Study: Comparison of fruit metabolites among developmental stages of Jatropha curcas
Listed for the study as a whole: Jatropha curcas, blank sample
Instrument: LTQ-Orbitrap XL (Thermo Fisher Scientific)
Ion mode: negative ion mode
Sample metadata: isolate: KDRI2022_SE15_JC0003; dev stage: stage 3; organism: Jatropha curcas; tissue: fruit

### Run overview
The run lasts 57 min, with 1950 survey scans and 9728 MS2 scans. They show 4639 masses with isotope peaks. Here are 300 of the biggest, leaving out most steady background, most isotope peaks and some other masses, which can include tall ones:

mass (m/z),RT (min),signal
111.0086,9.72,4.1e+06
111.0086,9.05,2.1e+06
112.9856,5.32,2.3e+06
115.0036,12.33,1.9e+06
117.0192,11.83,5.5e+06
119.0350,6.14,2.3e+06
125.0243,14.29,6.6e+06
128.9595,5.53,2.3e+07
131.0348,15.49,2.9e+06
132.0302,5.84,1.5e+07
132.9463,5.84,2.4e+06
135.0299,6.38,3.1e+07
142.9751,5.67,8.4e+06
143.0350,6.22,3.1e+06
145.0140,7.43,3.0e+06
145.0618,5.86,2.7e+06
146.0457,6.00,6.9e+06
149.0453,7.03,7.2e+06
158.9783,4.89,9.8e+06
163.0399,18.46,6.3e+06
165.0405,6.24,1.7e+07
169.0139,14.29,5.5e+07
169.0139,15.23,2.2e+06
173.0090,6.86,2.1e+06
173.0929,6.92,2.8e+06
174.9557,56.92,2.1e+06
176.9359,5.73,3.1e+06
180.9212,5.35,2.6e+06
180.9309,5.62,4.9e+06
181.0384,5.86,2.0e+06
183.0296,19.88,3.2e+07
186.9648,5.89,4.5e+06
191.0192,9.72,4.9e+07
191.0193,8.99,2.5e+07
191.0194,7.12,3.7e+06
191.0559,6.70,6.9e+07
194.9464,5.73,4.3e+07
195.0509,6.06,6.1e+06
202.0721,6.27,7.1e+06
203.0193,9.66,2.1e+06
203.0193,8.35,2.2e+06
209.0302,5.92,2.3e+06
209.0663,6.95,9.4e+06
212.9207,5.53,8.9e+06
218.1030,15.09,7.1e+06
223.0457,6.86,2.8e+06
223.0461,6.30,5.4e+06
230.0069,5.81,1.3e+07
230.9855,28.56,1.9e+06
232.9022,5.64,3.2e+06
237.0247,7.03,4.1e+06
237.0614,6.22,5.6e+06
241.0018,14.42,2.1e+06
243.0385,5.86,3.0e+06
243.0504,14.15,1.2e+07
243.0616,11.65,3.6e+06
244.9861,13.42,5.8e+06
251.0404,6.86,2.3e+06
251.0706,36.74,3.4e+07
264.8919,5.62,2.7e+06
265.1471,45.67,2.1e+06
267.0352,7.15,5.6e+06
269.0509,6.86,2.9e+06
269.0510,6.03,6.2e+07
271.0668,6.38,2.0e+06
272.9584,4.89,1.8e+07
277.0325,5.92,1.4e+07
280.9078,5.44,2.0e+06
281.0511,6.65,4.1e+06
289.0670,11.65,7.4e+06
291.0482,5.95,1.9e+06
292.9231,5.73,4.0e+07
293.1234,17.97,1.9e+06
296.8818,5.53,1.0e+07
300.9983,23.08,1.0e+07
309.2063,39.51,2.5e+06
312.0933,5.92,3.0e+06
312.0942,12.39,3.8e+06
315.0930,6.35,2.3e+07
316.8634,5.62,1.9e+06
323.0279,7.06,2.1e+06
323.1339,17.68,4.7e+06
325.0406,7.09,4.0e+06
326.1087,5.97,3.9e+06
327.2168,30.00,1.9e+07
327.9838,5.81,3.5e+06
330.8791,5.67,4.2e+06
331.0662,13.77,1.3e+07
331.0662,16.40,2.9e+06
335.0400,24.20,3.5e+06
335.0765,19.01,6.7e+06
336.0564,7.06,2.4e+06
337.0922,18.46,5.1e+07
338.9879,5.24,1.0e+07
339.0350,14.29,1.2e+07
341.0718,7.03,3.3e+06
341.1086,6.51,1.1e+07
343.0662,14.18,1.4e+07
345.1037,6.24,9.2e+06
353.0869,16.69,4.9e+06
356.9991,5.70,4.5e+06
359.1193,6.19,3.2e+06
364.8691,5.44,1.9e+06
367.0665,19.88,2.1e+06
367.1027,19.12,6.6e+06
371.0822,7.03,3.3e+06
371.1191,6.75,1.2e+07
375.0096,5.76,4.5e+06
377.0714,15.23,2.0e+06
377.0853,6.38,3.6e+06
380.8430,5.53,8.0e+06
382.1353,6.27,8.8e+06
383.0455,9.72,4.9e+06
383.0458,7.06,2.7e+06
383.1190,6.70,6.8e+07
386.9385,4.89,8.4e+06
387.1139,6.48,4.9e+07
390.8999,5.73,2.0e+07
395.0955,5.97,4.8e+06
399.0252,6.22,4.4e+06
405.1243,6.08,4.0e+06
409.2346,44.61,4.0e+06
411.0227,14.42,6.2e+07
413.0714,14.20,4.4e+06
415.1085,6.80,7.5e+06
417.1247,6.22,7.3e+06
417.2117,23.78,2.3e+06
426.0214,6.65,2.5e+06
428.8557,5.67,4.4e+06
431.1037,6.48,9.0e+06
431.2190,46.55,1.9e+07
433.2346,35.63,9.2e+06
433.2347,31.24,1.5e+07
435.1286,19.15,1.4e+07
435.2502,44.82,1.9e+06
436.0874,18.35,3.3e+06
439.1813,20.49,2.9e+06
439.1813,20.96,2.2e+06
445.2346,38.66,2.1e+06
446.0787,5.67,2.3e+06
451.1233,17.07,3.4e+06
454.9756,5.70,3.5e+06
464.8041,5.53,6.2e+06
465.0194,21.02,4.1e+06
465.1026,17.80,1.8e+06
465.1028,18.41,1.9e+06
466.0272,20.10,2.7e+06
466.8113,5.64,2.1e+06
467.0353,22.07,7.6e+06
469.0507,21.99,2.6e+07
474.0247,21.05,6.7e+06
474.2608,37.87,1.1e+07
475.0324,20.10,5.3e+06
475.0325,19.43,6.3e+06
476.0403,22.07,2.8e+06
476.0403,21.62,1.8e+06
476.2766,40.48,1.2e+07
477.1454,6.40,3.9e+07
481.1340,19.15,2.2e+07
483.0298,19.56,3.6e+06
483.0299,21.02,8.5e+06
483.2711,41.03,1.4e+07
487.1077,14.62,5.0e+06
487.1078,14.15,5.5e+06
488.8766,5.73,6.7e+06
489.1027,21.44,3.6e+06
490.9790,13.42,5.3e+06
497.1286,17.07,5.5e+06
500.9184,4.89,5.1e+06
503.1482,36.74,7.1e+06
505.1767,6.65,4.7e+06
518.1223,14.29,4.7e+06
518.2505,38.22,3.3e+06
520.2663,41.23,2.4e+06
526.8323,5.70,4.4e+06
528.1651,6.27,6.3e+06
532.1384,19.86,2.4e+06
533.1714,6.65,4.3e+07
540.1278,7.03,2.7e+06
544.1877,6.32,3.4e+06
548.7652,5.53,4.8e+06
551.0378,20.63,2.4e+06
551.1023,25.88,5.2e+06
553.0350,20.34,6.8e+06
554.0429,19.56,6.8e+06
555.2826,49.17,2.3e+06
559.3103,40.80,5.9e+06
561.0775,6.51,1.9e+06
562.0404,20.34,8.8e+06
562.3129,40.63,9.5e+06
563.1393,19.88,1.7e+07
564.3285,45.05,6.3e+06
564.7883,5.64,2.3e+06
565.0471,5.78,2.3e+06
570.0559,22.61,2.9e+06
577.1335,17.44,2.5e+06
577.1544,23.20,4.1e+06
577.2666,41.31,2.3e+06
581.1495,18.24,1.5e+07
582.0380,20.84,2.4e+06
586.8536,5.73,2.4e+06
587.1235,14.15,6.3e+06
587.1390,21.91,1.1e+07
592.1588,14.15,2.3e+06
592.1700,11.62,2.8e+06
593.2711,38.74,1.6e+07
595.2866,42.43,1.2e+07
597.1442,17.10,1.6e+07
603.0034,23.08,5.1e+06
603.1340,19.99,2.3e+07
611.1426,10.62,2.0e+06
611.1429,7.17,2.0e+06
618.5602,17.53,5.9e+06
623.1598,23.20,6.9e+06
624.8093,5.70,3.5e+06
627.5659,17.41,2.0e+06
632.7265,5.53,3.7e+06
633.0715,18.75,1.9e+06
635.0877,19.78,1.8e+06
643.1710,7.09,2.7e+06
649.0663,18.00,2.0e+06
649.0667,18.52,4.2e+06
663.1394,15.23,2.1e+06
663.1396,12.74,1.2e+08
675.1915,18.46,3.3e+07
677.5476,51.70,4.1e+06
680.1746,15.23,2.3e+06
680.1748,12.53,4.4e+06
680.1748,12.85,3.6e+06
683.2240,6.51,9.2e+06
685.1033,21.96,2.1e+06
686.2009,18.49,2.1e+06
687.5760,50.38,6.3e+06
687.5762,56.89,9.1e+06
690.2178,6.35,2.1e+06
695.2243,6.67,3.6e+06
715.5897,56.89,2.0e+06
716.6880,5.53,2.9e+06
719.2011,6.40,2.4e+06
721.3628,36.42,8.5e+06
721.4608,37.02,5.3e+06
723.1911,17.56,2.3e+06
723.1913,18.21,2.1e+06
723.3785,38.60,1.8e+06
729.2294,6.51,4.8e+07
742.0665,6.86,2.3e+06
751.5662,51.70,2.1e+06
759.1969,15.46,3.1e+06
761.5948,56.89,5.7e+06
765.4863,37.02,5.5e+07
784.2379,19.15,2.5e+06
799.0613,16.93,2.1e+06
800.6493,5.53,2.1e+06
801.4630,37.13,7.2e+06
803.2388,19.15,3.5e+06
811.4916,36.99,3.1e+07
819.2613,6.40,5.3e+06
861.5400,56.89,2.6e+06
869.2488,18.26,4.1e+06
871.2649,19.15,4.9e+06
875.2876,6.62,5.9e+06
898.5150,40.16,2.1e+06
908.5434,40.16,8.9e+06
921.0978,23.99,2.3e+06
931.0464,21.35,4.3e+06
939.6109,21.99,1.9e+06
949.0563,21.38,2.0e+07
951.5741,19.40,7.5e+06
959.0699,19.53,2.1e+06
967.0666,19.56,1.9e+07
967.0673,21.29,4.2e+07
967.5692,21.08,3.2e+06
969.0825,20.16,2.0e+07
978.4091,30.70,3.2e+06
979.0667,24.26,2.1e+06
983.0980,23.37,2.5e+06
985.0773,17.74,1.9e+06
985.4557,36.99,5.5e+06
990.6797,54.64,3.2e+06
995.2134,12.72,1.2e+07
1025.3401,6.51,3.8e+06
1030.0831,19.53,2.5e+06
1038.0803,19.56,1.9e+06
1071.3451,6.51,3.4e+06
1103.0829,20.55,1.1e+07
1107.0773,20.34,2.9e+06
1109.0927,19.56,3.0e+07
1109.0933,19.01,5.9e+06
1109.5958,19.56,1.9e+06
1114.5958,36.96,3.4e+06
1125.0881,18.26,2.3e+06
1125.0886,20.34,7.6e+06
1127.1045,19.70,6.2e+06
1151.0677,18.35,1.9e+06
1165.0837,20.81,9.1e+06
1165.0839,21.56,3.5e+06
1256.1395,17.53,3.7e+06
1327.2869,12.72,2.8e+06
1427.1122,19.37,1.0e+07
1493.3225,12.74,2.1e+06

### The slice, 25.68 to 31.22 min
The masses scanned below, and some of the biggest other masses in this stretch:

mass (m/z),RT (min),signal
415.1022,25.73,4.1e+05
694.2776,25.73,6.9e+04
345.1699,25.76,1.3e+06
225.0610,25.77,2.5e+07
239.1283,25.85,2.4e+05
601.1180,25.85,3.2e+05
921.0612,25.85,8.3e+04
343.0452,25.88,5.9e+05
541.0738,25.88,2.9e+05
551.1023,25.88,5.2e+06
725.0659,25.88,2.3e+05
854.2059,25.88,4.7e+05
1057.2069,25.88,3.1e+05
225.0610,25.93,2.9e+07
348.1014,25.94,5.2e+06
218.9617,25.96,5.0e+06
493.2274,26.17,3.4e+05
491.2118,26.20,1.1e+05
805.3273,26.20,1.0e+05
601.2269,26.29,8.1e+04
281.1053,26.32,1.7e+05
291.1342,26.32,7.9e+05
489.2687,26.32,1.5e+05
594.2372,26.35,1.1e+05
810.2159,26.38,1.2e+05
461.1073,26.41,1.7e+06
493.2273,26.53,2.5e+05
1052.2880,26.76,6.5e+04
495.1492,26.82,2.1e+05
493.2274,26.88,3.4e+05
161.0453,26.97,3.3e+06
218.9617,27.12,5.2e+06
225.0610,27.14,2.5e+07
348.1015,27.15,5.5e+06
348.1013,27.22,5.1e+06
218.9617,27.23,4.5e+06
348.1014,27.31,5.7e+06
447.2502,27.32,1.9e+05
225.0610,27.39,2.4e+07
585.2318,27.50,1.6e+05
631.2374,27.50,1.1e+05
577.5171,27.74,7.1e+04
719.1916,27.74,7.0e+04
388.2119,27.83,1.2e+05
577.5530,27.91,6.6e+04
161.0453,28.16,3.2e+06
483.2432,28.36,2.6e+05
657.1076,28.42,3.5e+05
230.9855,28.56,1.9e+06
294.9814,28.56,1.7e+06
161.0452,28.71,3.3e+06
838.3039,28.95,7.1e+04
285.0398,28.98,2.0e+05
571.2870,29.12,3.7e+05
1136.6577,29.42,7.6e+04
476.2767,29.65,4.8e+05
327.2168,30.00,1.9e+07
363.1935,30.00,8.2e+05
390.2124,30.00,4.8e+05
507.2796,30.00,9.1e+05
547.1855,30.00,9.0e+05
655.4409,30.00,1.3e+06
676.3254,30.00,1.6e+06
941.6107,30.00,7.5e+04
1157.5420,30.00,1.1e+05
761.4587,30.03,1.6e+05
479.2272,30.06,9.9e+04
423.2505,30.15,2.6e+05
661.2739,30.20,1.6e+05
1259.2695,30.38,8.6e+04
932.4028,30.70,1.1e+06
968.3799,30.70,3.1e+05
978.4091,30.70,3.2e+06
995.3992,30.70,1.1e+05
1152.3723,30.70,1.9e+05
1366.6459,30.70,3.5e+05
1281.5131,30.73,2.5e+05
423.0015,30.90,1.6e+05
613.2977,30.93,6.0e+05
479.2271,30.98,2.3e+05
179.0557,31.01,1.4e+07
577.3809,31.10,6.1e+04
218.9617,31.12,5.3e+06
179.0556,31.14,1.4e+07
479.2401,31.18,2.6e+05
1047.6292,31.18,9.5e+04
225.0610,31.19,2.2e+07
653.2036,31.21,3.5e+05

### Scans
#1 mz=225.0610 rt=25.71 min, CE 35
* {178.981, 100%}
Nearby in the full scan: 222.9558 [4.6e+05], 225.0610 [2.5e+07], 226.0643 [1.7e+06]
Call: Best ion formula, uncertain: C7H13O8-. A better scan would help confirm this. Much of the strong signal is not assigned to this ion.

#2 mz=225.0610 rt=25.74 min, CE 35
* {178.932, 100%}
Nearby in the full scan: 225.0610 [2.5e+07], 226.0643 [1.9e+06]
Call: Best ion formula, uncertain: C7H13O8-. A better scan would help confirm this. Much of the strong signal is not assigned to this ion.

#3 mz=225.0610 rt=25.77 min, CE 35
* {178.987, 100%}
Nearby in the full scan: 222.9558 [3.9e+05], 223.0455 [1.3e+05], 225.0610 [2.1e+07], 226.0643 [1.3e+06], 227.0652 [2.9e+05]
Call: Best ion formula, uncertain: C7H13O8-. A better scan would help confirm this. Much of the strong signal is not assigned to this ion.

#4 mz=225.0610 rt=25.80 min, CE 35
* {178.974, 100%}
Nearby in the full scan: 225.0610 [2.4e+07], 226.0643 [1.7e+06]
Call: Best ion formula, uncertain: C7H13O8-. A better scan would help confirm this. Much of the strong signal is not assigned to this ion.

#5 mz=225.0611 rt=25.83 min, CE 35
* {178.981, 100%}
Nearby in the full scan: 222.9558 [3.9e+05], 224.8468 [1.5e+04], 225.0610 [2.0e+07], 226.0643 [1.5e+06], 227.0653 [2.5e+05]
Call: Best ion formula, uncertain: C7H13O8-. A better scan would help confirm this. Much of the strong signal is not assigned to this ion.

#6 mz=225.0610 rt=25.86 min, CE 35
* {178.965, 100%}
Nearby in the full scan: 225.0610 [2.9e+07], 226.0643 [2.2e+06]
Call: Best ion formula, uncertain: C7H13O8-. A better scan would help confirm this. Much of the strong signal is not assigned to this ion.

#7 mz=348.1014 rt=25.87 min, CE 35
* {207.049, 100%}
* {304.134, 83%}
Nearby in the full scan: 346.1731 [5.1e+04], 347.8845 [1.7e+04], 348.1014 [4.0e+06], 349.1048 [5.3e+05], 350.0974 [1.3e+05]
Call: Tentatively Ampicillin, CC1(C)SC2C(NC(=O)C(N)c3ccccc3)C(=O)N2C1C(=O)O or a related isomer (C16H19N3O4S, [M-H]-). A better scan would help confirm this.
Annotated peaks: m/z 207.049 C11H11O2S-

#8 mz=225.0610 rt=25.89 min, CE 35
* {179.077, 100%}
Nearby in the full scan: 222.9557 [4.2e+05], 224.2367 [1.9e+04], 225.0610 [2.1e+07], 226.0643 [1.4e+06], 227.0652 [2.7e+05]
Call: Best ion formula, uncertain: C7H13O8-. A better scan would help confirm this. Much of the strong signal is not assigned to this ion.

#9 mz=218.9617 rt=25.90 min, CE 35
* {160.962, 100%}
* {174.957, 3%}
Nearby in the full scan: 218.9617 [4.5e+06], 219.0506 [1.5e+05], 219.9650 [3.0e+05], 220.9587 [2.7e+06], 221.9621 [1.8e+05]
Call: Composition C8H5Cl2O3-; not identified further. A better scan would help confirm this. Much of the strong signal is not assigned to this ion.

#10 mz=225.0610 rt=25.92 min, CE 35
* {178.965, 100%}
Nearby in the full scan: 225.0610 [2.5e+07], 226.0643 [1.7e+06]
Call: Best ion formula, uncertain: C7H13O8-. A better scan would help confirm this. Much of the strong signal is not assigned to this ion.

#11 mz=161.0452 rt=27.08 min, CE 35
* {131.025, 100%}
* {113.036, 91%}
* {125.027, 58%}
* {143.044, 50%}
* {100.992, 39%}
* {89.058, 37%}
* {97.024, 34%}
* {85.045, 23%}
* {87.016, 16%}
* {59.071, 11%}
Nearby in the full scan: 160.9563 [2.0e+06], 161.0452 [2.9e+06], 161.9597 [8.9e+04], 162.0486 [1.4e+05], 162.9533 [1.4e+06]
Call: Best ion formula, uncertain: C6H9O5-. A better scan would help confirm this. Much of the strong signal is not assigned to this ion.

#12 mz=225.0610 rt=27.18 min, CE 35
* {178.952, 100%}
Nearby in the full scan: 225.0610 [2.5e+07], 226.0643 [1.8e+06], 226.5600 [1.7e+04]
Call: Best ion formula, uncertain: C7H13O8-. A better scan would help confirm this. Much of the strong signal is not assigned to this ion.

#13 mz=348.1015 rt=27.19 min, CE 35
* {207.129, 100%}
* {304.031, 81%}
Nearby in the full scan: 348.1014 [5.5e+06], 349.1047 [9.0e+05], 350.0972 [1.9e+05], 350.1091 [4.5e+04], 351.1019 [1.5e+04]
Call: Best ion formula, uncertain: C16H18N3O4S-. A better scan would help confirm this. Much of the strong signal is not assigned to this ion.

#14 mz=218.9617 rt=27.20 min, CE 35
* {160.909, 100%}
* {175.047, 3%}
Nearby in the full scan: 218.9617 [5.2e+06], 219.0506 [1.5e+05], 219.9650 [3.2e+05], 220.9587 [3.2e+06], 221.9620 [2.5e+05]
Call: Best ion formula, uncertain: C8H5Cl2O3-. A better scan would help confirm this. Much of the strong signal is not assigned to this ion.

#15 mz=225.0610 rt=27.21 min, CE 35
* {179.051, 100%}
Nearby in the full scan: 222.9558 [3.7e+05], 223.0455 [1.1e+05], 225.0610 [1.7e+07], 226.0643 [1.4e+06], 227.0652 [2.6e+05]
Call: Best ion formula, uncertain: C7H13O8-. A better scan would help confirm this. Much of the strong signal is not assigned to this ion.

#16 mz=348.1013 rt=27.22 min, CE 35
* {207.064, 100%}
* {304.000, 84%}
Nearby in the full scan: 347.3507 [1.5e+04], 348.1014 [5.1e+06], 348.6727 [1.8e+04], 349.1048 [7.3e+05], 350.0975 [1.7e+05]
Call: Tentatively Ampicillin, CC1(C)SC2C(NC(=O)C(N)c3ccccc3)C(=O)N2C1C(=O)O or a related isomer (C16H19N3O4S, [M-H]-). A better scan would help confirm this.

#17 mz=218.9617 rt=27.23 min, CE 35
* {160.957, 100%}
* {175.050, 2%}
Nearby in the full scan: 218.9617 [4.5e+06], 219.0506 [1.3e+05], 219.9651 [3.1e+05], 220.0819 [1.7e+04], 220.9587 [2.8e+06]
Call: Composition C8H5Cl2O3-; not identified further.
Annotated peaks: m/z 160.957 C6H3Cl2O-

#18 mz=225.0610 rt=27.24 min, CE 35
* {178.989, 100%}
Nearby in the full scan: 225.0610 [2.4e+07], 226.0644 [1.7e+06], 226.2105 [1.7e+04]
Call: Best ion formula, uncertain: C7H13O8-. A better scan would help confirm this. Much of the strong signal is not assigned to this ion.

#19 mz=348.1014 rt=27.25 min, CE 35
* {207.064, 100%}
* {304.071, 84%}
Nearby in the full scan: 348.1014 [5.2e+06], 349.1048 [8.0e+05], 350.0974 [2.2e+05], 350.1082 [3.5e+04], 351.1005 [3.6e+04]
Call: Tentatively Ampicillin, CC1(C)SC2C(NC(=O)C(N)c3ccccc3)C(=O)N2C1C(=O)O or a related isomer (C16H19N3O4S, [M-H]-). A better scan would help confirm this.

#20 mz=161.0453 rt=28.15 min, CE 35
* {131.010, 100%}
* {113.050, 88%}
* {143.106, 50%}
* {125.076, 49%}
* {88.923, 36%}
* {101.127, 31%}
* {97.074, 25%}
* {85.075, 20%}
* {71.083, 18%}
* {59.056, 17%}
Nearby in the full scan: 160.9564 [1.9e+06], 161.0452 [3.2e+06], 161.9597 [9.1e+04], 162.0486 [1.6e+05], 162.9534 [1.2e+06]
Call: Best ion formula, uncertain: C6H9O5-. A better scan would help confirm this. Much of the strong signal is not assigned to this ion.

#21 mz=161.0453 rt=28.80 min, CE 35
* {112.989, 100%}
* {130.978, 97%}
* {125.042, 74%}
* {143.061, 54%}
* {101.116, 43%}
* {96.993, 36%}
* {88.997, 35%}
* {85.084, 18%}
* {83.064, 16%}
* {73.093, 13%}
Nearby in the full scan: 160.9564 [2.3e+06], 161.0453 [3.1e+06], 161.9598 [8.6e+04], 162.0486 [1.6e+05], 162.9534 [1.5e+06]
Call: Best ion formula, uncertain: C6H9O5-. Much of the strong signal is not assigned to this ion.

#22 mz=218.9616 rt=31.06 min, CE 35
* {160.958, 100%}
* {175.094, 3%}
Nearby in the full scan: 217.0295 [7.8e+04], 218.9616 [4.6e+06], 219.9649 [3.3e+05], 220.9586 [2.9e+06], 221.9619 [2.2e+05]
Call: Composition C8H5Cl2O3-; not identified further. Much of the strong signal is not assigned to this ion.

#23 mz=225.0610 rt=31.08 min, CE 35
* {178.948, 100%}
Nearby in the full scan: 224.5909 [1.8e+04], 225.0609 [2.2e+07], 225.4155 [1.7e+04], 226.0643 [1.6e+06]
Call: Best ion formula, uncertain: C7H13O8-. A better scan would help confirm this. Much of the strong signal is not assigned to this ion.

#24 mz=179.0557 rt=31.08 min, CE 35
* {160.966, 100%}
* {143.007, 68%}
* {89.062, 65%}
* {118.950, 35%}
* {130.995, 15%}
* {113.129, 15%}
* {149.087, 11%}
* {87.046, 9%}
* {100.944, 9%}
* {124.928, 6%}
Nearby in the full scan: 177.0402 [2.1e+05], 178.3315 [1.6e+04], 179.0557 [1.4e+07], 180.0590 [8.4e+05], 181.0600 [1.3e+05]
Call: Best ion formula, uncertain: C6H11O6-. A better scan would help confirm this. Much of the strong signal is not assigned to this ion.

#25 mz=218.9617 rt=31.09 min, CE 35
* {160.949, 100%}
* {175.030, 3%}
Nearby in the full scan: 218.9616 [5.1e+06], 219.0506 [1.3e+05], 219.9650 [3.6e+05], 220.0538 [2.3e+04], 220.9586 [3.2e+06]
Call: Best ion formula, uncertain: C8H5Cl2O3-. Much of the strong signal is not assigned to this ion.

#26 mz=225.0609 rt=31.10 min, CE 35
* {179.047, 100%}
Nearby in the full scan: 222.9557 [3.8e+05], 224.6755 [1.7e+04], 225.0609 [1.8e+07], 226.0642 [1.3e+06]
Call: Best ion formula, uncertain: C7H13O8-. This ion alone may not settle the call. Much of the strong signal is not assigned to this ion.

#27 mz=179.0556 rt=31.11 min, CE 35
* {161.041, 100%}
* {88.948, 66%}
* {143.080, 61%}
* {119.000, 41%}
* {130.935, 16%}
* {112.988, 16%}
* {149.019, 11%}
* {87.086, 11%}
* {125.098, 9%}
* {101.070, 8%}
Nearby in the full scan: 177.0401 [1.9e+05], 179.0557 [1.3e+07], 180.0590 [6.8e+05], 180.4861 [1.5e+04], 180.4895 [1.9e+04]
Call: Best ion formula, uncertain: C6H11O6-. A better scan would help confirm this. Much of the strong signal is not assigned to this ion.

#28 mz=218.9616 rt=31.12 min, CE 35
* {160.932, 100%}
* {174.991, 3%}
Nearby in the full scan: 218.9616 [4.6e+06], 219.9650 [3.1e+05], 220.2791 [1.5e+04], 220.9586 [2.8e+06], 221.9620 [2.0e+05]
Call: Composition C8H5Cl2O3-; not identified further. A better scan would help confirm this. Much of the strong signal is not assigned to this ion.

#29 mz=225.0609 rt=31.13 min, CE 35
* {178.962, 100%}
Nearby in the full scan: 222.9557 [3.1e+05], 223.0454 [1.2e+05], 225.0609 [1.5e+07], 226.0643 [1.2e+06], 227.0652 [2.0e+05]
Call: Best ion formula, uncertain: C7H13O8-. This ion alone may not settle the call. Much of the strong signal is not assigned to this ion.

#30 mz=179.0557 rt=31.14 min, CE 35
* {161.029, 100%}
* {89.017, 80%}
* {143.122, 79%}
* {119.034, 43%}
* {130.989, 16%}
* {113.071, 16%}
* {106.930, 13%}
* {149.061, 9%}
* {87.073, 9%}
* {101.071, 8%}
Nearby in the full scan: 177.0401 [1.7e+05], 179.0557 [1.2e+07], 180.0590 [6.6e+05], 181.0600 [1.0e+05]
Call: Best ion formula, uncertain: C6H11O6-. A better scan would help confirm this. Much of the strong signal is not assigned to this ion.

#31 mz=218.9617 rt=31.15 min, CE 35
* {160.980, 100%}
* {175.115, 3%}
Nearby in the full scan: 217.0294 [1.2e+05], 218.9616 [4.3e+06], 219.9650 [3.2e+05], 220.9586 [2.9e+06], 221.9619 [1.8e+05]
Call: Best ion formula, uncertain: C8H5Cl2O3-. Much of the strong signal is not assigned to this ion.

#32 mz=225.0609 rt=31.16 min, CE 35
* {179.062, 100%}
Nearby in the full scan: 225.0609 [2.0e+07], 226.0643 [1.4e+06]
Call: Best ion formula, uncertain: C7H13O8-. This ion alone may not settle the call. Much of the strong signal is not assigned to this ion.

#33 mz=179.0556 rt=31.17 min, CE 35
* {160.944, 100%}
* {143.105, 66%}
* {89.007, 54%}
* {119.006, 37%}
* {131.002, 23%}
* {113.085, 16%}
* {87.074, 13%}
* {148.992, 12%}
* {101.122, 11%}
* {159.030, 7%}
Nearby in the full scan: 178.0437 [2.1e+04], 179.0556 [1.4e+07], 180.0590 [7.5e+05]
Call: Best ion formula, uncertain: C6H11O6-. A better scan would help confirm this. Much of the strong signal is not assigned to this ion.

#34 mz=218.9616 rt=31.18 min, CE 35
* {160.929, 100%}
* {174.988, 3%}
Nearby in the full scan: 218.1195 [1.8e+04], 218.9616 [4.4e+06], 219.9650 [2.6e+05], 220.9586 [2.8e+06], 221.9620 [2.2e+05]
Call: Composition C8H5Cl2O3-; not identified further. A better scan would help confirm this. Much of the strong signal is not assigned to this ion.

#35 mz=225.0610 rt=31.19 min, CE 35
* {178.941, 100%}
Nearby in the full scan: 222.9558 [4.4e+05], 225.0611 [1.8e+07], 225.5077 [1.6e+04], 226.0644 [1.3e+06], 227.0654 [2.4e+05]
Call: Best ion formula, uncertain: C7H13O8-. This ion alone may not settle the call. Much of the strong signal is not assigned to this ion.

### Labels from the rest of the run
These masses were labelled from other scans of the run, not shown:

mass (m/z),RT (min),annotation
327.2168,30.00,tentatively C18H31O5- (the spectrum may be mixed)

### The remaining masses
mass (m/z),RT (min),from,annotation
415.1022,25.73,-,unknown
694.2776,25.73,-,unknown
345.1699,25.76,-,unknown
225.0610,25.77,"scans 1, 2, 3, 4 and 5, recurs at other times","tentatively C7H13O8- (the spectrum may be mixed) (perhaps background, or a peak's tail)"
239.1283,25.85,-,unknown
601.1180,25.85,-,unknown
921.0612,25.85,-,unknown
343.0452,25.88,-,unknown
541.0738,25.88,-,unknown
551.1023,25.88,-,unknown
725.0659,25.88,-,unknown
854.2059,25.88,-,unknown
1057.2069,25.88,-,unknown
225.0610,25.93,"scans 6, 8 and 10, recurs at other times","tentatively C7H13O8- (the spectrum may be mixed) (perhaps background, or a peak's tail)"
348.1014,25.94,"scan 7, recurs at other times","tentatively Ampicillin or an isomer, C16H19N3O4S [M-H]- (perhaps background, or a peak's tail)"
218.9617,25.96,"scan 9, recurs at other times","probably C8H5Cl2O3- (the spectrum may be mixed) (perhaps background, or a peak's tail)"
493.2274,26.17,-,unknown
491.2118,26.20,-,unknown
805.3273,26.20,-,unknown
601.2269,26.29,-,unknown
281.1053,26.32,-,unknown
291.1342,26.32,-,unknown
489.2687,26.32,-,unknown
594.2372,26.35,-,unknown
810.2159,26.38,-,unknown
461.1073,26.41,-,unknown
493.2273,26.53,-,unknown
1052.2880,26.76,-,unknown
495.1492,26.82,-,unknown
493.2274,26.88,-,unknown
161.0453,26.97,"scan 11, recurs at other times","tentatively C6H9O5- (the spectrum may be mixed) (perhaps background, or a peak's tail)"
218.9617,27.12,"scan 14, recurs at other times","tentatively C8H5Cl2O3- (the spectrum may be mixed) (perhaps background, or a peak's tail)"
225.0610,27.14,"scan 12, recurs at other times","tentatively C7H13O8- (the spectrum may be mixed) (perhaps background, or a peak's tail)"
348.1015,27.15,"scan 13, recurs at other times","tentatively C16H18N3O4S- (the spectrum may be mixed) (perhaps background, or a peak's tail)"
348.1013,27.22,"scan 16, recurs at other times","tentatively Ampicillin or an isomer, C16H19N3O4S [M-H]- (perhaps background, or a peak's tail)"
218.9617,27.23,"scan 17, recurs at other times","C8H5Cl2O3- (perhaps background, or a peak's tail)"
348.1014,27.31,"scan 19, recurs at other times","tentatively Ampicillin or an isomer, C16H19N3O4S [M-H]- (perhaps background, or a peak's tail)"
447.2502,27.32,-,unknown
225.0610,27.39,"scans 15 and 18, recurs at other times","tentatively C7H13O8- (the spectrum may be mixed) (perhaps background, or a peak's tail)"
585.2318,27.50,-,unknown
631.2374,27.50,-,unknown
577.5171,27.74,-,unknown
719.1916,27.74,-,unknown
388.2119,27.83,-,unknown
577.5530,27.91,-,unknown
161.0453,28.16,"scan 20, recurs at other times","tentatively C6H9O5- (the spectrum may be mixed) (perhaps background, or a peak's tail)"
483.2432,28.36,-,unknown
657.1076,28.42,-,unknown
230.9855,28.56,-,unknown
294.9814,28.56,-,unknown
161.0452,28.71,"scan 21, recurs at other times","tentatively C6H9O5- (the spectrum may be mixed) (perhaps background, or a peak's tail)"
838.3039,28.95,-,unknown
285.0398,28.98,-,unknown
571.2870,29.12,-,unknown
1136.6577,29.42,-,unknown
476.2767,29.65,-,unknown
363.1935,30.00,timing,probably [M+Cl]- of the molecule that gives 327.2168 (tentatively C18H32O5)
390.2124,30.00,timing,probably [M+NO3]- of the molecule that gives 327.2168 (tentatively C18H32O5)
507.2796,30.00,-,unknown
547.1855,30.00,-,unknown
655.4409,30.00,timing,probably [2M-H]- of the molecule that gives 327.2168 (tentatively C18H32O5)
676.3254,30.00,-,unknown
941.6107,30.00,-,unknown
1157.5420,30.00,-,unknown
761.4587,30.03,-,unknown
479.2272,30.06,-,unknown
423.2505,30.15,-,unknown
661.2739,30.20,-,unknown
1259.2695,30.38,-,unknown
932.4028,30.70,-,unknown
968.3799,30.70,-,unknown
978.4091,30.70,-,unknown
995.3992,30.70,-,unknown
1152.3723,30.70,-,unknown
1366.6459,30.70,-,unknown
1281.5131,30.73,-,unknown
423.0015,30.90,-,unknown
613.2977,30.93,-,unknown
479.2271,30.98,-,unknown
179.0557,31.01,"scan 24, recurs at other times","tentatively C6H11O6- (the spectrum may be mixed) (perhaps background, or a peak's tail)"
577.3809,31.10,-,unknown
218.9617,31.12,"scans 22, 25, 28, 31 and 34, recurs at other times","probably C8H5Cl2O3- (the spectrum may be mixed) (perhaps background, or a peak's tail)"
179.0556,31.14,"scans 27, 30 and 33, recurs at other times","tentatively C6H11O6- (the spectrum may be mixed) (perhaps background, or a peak's tail)"
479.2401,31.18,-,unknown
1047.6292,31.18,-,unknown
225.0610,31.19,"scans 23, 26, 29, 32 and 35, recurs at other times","tentatively C7H13O8- (the spectrum may be mixed) (perhaps background, or a peak's tail)"
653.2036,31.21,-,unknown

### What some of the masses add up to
- At 30.00 min, 4 masses probably come from one molecule, C18H32O5: 327.2168 [M-H]-, 363.1935 [M+Cl]-, 390.2124 [M+NO3]- and 655.4409 [2M-H]-.